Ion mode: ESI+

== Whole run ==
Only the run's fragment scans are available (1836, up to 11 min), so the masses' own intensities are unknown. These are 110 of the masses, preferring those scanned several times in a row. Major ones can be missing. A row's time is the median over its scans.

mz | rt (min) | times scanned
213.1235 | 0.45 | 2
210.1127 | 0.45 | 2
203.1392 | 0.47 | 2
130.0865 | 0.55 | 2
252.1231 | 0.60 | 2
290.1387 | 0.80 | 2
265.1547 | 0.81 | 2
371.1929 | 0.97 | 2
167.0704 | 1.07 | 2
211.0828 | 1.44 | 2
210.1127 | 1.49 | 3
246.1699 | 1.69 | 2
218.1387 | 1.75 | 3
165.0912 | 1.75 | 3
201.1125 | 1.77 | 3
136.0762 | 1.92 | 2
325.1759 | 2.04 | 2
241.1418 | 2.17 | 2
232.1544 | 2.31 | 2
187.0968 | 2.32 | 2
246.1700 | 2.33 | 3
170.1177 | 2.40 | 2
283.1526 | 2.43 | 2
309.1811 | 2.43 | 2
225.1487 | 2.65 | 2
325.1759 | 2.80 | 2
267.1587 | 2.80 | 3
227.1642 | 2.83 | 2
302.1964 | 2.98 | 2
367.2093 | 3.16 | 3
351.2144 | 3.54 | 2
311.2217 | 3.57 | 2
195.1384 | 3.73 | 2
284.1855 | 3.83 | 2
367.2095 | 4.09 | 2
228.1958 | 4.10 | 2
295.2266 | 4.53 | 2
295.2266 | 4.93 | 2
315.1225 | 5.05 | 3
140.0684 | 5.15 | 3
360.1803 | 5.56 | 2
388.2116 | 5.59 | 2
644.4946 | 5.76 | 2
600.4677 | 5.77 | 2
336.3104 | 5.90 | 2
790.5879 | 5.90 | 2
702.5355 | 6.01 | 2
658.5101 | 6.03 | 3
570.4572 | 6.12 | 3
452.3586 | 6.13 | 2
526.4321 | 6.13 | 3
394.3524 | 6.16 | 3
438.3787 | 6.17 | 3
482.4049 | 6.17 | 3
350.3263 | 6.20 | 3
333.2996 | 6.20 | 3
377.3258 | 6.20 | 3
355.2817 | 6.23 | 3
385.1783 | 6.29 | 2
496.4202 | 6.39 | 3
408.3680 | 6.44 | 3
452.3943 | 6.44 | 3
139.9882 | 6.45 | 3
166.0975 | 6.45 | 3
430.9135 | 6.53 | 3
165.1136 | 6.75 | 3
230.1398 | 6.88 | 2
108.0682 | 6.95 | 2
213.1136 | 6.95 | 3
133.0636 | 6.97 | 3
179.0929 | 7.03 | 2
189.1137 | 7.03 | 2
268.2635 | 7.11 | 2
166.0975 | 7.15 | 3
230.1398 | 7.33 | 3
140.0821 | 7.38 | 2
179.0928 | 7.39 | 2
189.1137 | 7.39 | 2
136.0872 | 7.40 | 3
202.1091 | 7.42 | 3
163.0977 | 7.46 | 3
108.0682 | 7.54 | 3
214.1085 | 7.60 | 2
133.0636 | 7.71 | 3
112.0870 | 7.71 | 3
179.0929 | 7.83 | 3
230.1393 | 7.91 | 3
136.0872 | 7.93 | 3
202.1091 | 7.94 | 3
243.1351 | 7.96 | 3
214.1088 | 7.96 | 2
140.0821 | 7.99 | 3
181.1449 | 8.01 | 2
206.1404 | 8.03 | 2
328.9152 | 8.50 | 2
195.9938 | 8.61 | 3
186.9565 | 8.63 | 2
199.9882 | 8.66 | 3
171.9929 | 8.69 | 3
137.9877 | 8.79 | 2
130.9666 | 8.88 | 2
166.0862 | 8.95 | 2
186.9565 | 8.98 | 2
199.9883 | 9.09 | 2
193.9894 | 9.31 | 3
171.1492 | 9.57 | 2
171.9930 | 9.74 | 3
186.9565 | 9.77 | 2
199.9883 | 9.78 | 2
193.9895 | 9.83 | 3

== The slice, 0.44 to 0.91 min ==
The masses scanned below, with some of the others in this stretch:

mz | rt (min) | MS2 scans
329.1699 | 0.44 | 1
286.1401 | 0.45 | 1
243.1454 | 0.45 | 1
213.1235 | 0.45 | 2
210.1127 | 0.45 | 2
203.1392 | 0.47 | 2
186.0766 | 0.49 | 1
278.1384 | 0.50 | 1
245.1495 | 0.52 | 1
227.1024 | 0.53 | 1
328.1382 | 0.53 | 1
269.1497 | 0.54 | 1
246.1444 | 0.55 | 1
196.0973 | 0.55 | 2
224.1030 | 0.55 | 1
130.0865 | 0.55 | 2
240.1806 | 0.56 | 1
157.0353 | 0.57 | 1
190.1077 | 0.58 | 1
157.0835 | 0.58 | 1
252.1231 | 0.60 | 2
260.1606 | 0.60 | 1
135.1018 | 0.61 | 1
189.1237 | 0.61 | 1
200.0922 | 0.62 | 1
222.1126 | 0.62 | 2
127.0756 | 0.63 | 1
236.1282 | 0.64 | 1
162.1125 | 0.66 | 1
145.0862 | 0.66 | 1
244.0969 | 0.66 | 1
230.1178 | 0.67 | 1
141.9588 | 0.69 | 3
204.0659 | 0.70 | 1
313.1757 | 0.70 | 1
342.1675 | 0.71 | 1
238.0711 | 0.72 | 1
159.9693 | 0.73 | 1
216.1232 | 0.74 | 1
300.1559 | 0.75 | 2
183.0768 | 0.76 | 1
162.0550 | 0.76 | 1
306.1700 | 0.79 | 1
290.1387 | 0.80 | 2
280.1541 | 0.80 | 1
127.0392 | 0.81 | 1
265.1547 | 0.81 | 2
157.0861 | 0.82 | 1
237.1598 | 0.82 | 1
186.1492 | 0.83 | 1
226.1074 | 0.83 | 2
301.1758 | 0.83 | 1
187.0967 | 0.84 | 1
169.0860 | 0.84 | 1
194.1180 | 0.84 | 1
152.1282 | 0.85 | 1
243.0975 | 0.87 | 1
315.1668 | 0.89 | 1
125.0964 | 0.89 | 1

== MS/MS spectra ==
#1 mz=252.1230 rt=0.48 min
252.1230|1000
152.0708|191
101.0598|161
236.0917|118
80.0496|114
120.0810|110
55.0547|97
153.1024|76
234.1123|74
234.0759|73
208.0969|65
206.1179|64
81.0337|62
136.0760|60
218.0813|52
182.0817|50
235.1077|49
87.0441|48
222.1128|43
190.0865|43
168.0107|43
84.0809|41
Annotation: Peaks explained: 152.0708 C8H10NO2+, 101.0598 C5H9O2+. Composition C13H18NO4+; not identified further. Estimated probability 0.99.

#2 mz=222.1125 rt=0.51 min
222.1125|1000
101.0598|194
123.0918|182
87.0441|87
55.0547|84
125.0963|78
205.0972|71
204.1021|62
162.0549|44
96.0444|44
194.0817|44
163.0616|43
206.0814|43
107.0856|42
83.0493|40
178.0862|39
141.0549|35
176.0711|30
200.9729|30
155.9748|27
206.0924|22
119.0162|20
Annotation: Assigned ions: 204.1021 C12H14NO2+, 162.0549 C9H8NO2+, 125.0963 C8H13O+, 101.0598 C5H9O2+, 87.0441 C4H7O2+, 55.0547 C4H7+. Composition C12H16NO3+; not identified further. Estimated probability 0.98.

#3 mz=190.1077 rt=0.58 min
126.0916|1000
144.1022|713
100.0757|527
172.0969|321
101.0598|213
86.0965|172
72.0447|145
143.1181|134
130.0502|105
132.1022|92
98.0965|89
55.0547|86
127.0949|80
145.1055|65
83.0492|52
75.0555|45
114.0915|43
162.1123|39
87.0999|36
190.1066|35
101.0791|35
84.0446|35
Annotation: Assigned product ions: 172.0969 C8H14NO3+, 144.1022 C7H14NO2+, 126.0916 C7H12NO+, 100.0757 C5H10NO+. Composition C8H16NO4+; not identified further. Estimated probability 1.00. Class: Carboxylic acids and derivatives.

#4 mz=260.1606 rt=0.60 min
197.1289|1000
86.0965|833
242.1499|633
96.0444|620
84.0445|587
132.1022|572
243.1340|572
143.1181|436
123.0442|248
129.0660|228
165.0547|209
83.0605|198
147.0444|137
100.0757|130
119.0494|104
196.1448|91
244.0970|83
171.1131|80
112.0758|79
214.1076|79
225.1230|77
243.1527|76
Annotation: Peaks explained: 242.1499 C11H20N3O3+, 197.1289 C10H17N2O2+, 132.1022 C6H14NO2+, 96.0444 C5H6NO+, 86.0965 C5H12N+, 84.0445 C4H6NO+. Likely formula C11H21N3O4 ([M+H]+, ion C11H22N3O4+). Estimated probability 0.98. Class: Carboxylic acids and derivatives.
Structure candidates for C11H21N3O4 [M+H]+, most likely first: 7% Gln-Ile, CCC(C)C(NC(=O)C(N)CCC(N)=O)C(=O)O; 6% Gln-Leu, CC(C)CC(NC(=O)C(N)CCC(N)=O)C(=O)O; 87% other

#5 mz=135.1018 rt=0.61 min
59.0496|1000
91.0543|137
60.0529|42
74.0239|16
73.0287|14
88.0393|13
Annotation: Likely formula C6H14O3 ([M+H]+, ion C6H15O3+). Estimated probability 0.98. Class: Organooxygen compounds.
Structure candidates for C6H14O3 [M+H]+, most likely first: 44% Diglyme, COCCOCCOC; 4% poly(propylene glycol) macromolecule, CC(O)COC(C)CO; 52% other

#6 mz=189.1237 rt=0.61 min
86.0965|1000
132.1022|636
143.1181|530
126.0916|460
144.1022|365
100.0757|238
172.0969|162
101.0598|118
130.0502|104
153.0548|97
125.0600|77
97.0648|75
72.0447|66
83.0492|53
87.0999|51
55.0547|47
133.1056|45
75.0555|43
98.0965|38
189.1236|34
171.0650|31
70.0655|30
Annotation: Fragment formulas: 144.1022 C7H14NO2+, 143.1181 C7H15N2O+, 132.1022 C6H14NO2+, 126.0916 C7H12NO+, 100.0757 C5H10NO+, 86.0965 C5H12N+. Composition C8H17N2O3+; not identified further. Estimated probability 1.00. Class: Carboxylic acids and derivatives.

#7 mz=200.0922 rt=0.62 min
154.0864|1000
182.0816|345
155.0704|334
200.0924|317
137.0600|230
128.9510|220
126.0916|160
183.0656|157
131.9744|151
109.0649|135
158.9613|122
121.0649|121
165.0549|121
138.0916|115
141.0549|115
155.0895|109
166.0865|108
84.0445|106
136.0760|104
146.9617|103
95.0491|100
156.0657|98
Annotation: Composition C9H14NO4+; not identified further. Estimated probability 0.99.

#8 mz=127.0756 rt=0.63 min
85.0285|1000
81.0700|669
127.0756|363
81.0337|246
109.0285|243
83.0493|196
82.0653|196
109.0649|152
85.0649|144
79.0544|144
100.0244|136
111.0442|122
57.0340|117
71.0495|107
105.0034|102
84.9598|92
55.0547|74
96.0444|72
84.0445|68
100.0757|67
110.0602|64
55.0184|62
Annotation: Fragments: 109.0649 C7H9O+, 85.0649 C5H9O+, 85.0285 C4H5O2+, 83.0493 C5H7O+, 81.0700 C6H9+, 81.0337 C5H5O+. Composition C7H11O2+; not identified further. Estimated probability 1.00.

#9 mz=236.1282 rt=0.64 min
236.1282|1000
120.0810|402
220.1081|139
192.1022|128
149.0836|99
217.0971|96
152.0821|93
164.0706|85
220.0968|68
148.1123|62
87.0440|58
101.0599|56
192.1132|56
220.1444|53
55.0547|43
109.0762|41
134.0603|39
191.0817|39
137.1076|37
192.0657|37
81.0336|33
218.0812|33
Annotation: Likely formula C13H17NO3 ([M+H]+, ion C13H18NO3+). Estimated probability 0.93.

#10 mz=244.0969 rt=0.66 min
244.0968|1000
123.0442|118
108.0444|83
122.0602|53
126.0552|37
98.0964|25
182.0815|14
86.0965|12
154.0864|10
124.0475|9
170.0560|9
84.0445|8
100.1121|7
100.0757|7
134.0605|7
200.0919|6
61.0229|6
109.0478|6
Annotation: Likely formula C14H13NO3 ([M+H]+, ion C14H14NO3+). Estimated probability 0.85.

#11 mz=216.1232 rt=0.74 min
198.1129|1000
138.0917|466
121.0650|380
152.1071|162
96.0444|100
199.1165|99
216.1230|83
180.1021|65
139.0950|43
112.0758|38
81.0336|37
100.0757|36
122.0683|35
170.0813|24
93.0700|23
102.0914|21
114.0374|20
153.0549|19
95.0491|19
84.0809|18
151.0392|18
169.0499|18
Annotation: Level 3: related to the [M+H]+ ion of swainsonine, OC1CN2CCCC(O)C2C1O, with +C2H2O (+42.0106 Da). Formula C10H17NO4, [M+H]+. The scaffold is a hypothesis.

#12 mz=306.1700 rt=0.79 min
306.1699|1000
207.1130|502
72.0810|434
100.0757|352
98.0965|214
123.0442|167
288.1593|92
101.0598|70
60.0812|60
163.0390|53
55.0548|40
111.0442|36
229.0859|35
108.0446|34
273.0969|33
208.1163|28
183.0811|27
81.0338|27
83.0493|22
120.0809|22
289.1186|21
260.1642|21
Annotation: Losses from the precursor: H2O to 288.1593. Best ion formula, uncertain: C17H24NO4+. Estimated probability 0.87.

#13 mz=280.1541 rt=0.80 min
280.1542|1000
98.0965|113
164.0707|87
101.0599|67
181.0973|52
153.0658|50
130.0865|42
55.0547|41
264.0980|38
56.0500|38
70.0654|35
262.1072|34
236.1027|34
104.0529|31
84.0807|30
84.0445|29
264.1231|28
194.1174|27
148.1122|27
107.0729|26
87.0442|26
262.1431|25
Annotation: Losses from the precursor: H2O to 262.1431, C5H8O4 to 148.1122. Assigned product ions: 164.0707 C9H10NO2+, 98.0965 C6H12N+. Best ion formula, uncertain: C15H22NO4+. Estimated probability 0.82.

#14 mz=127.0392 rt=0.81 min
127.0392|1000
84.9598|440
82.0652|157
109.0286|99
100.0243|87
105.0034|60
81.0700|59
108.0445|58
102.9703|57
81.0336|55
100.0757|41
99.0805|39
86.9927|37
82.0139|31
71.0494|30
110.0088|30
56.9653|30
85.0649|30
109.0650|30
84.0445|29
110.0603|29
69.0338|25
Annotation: Losses from the precursor: H2O to 109.0286, CH2O2 to 81.0336. Best ion formula, uncertain: C6H7O3+. This scan alone may not settle the call.

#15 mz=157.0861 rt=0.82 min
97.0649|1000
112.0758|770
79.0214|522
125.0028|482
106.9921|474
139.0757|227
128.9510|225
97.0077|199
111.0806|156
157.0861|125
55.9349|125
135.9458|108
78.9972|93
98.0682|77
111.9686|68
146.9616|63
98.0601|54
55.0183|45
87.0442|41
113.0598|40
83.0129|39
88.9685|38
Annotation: Losses from the precursor: H2O to 139.0757, CH2O2 to 111.0806, C2H4O2 to 97.0649. Likely formula C8H12O3 ([M+H]+, ion C8H13O3+). Much of the strong signal is not assigned to this ion.

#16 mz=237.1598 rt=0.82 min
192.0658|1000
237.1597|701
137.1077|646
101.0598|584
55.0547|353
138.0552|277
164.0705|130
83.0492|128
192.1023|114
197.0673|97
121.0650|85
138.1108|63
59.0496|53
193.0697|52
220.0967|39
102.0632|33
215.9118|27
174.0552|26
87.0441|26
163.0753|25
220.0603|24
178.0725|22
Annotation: Losses from the precursor: C2H7N to 192.1023. Fragment formulas: 137.1077 C8H13N2+, 101.0598 C5H9O2+, 55.0547 C4H7+. Best ion formula, uncertain: C13H21N2O2+. Estimated probability 0.75.

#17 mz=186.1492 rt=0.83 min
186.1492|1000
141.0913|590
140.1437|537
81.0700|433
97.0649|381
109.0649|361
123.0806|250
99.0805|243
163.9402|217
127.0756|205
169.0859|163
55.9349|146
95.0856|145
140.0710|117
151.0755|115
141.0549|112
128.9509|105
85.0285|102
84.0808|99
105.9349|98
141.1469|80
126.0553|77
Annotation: Likely formula C10H19NO2 ([M+H]+, ion C10H20NO2+). Estimated probability 0.95. Class: Carboxylic acids and derivatives.

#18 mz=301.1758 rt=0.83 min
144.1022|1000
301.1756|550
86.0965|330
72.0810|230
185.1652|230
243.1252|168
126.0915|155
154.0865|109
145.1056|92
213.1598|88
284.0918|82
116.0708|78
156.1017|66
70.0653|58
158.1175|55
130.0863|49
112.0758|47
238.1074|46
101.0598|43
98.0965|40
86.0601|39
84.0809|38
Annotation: Peaks explained: 144.1022 C7H14NO2+, 86.0965 C5H12N+, 72.0810 C4H10N+. Likely formula C14H24N2O5 ([M+H]+, ion C14H25N2O5+). Estimated probability 0.77. Class: Carboxylic acids and derivatives.

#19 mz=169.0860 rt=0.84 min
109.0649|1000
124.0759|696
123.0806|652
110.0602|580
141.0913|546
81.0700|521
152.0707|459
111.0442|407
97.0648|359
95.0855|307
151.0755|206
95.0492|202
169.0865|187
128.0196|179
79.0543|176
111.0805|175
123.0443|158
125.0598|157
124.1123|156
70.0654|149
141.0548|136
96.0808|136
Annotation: Losses from the precursor: CO to 141.0913, CH2O2 to 123.0806, C2H4O2 to 109.0649, C2H2O3 to 95.0855. Low-mass fragments fit 141.0913 C8H13O2+, 124.0759 C7H10NO+, 123.0806 C8H11O+, 110.0602 C6H8NO+, 109.0649 C7H9O+. Formula: undetermined. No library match.

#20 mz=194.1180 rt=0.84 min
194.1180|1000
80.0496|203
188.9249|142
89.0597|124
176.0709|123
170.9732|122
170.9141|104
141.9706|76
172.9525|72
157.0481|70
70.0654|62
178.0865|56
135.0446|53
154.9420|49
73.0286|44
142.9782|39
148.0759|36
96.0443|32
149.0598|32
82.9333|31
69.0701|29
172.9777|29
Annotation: Losses from the precursor: C2H7N to 149.0598, C2H6O to 148.0759, C3H9N to 135.0446. Composition C11H16NO2+; not identified further. This scan alone may not settle the call.

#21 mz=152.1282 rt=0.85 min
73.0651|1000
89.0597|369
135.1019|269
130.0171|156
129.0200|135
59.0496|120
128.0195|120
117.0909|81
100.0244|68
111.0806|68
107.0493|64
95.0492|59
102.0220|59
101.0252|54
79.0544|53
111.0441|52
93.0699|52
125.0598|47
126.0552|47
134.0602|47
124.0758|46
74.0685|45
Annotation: Losses from the precursor: NH3 to 135.1019. [M+NH4]+ of C6H14O3; best candidate, uncertain: 2-(2-Ethoxyethoxy)ethanol, CCOCCOCCO. Estimated probability 0.70. Class: Organooxygen compounds.
Structure candidates for C6H14O3 [M+NH4]+, most likely first: 70% 2-(2-Ethoxyethoxy)ethanol, CCOCCOCCO; 30% other

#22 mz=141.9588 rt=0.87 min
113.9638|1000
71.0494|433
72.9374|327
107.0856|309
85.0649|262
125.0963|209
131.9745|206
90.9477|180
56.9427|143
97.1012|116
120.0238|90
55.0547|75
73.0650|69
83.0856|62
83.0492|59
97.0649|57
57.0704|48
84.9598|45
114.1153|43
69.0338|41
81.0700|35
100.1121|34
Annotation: Likely iron adduct ion: FeC3H4NO2+. Estimated probability 0.97.

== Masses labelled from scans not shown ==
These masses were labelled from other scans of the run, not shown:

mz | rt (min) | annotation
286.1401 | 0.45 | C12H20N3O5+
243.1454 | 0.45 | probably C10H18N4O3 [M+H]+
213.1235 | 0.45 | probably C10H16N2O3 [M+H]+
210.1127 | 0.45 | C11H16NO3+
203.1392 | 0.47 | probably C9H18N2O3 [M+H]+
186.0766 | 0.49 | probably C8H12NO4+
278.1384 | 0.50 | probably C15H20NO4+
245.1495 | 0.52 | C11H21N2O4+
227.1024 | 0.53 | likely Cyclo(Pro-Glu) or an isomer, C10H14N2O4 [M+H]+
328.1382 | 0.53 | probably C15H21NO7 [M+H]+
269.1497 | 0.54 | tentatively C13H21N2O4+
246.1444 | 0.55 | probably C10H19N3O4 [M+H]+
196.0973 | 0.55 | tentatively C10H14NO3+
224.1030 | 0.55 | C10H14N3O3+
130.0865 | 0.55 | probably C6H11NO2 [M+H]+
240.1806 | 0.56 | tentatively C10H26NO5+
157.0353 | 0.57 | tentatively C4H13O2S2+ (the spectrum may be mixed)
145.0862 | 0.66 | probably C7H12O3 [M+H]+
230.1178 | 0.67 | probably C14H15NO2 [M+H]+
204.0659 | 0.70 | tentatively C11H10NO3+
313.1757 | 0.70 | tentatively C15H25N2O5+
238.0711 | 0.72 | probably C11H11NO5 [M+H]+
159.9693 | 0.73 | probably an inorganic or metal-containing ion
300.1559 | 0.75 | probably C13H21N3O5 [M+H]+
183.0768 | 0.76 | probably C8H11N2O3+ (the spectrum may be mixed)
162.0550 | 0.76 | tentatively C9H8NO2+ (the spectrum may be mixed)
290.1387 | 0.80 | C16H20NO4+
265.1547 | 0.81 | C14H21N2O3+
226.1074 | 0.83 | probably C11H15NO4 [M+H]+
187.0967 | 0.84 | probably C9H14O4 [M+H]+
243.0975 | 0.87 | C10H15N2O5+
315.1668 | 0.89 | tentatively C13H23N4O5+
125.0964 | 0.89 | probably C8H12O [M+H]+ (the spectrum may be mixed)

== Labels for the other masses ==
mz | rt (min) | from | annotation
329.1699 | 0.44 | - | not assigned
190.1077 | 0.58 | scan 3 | C8H16NO4+
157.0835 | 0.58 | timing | probably [M+Na]+ of the molecule that gives 135.1018 (C6H14O3)
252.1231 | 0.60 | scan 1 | C13H18NO4+
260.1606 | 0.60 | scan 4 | probably C11H21N3O4 [M+H]+
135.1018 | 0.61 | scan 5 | probably C6H14O3 [M+H]+
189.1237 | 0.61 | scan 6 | C8H17N2O3+
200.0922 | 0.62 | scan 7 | C9H14NO4+
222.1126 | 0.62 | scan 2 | C12H16NO3+
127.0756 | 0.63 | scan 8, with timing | probably [M+H-H2O]+ of the molecule that gives 145.0862 (C7H12O3)
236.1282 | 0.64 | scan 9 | probably C13H17NO3 [M+H]+
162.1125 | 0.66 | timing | probably [M+NH4]+ of the molecule that gives 145.0862 (C7H12O3)
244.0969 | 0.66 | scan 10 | probably C14H13NO3 [M+H]+
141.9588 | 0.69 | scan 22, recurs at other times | probably an iron adduct ion (perhaps background, or a peak's tail)
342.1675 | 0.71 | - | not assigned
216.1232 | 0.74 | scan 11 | probably C10H17NO4 [M+H]+
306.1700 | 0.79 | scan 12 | tentatively C17H24NO4+
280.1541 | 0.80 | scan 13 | tentatively C15H22NO4+
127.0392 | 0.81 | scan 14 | tentatively C6H7O3+
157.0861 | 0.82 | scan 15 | probably C8H12O3 [M+H]+ (the spectrum may be mixed)
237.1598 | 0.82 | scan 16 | tentatively C13H21N2O2+
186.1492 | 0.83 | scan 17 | probably C10H19NO2 [M+H]+
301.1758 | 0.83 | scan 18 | probably C14H24N2O5 [M+H]+
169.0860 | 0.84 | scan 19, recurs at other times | not assigned (perhaps background, or a peak's tail)
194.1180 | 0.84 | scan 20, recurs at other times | probably C11H16NO2+ (perhaps background, or a peak's tail)
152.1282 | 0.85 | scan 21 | tentatively 2-(2-Ethoxyethoxy)ethanol, C6H14O3 [M+NH4]+, usually a lab contaminant

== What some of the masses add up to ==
- At 0.61 min, 2 masses probably come from one molecule, C6H14O3: 135.1018 [M+H]+ and 157.0835 [M+Na]+.
- At 0.66 min, 3 masses probably come from one molecule, C7H12O3: 145.0862 [M+H]+, 162.1125 [M+NH4]+ and 127.0756 [M+H-H2O]+.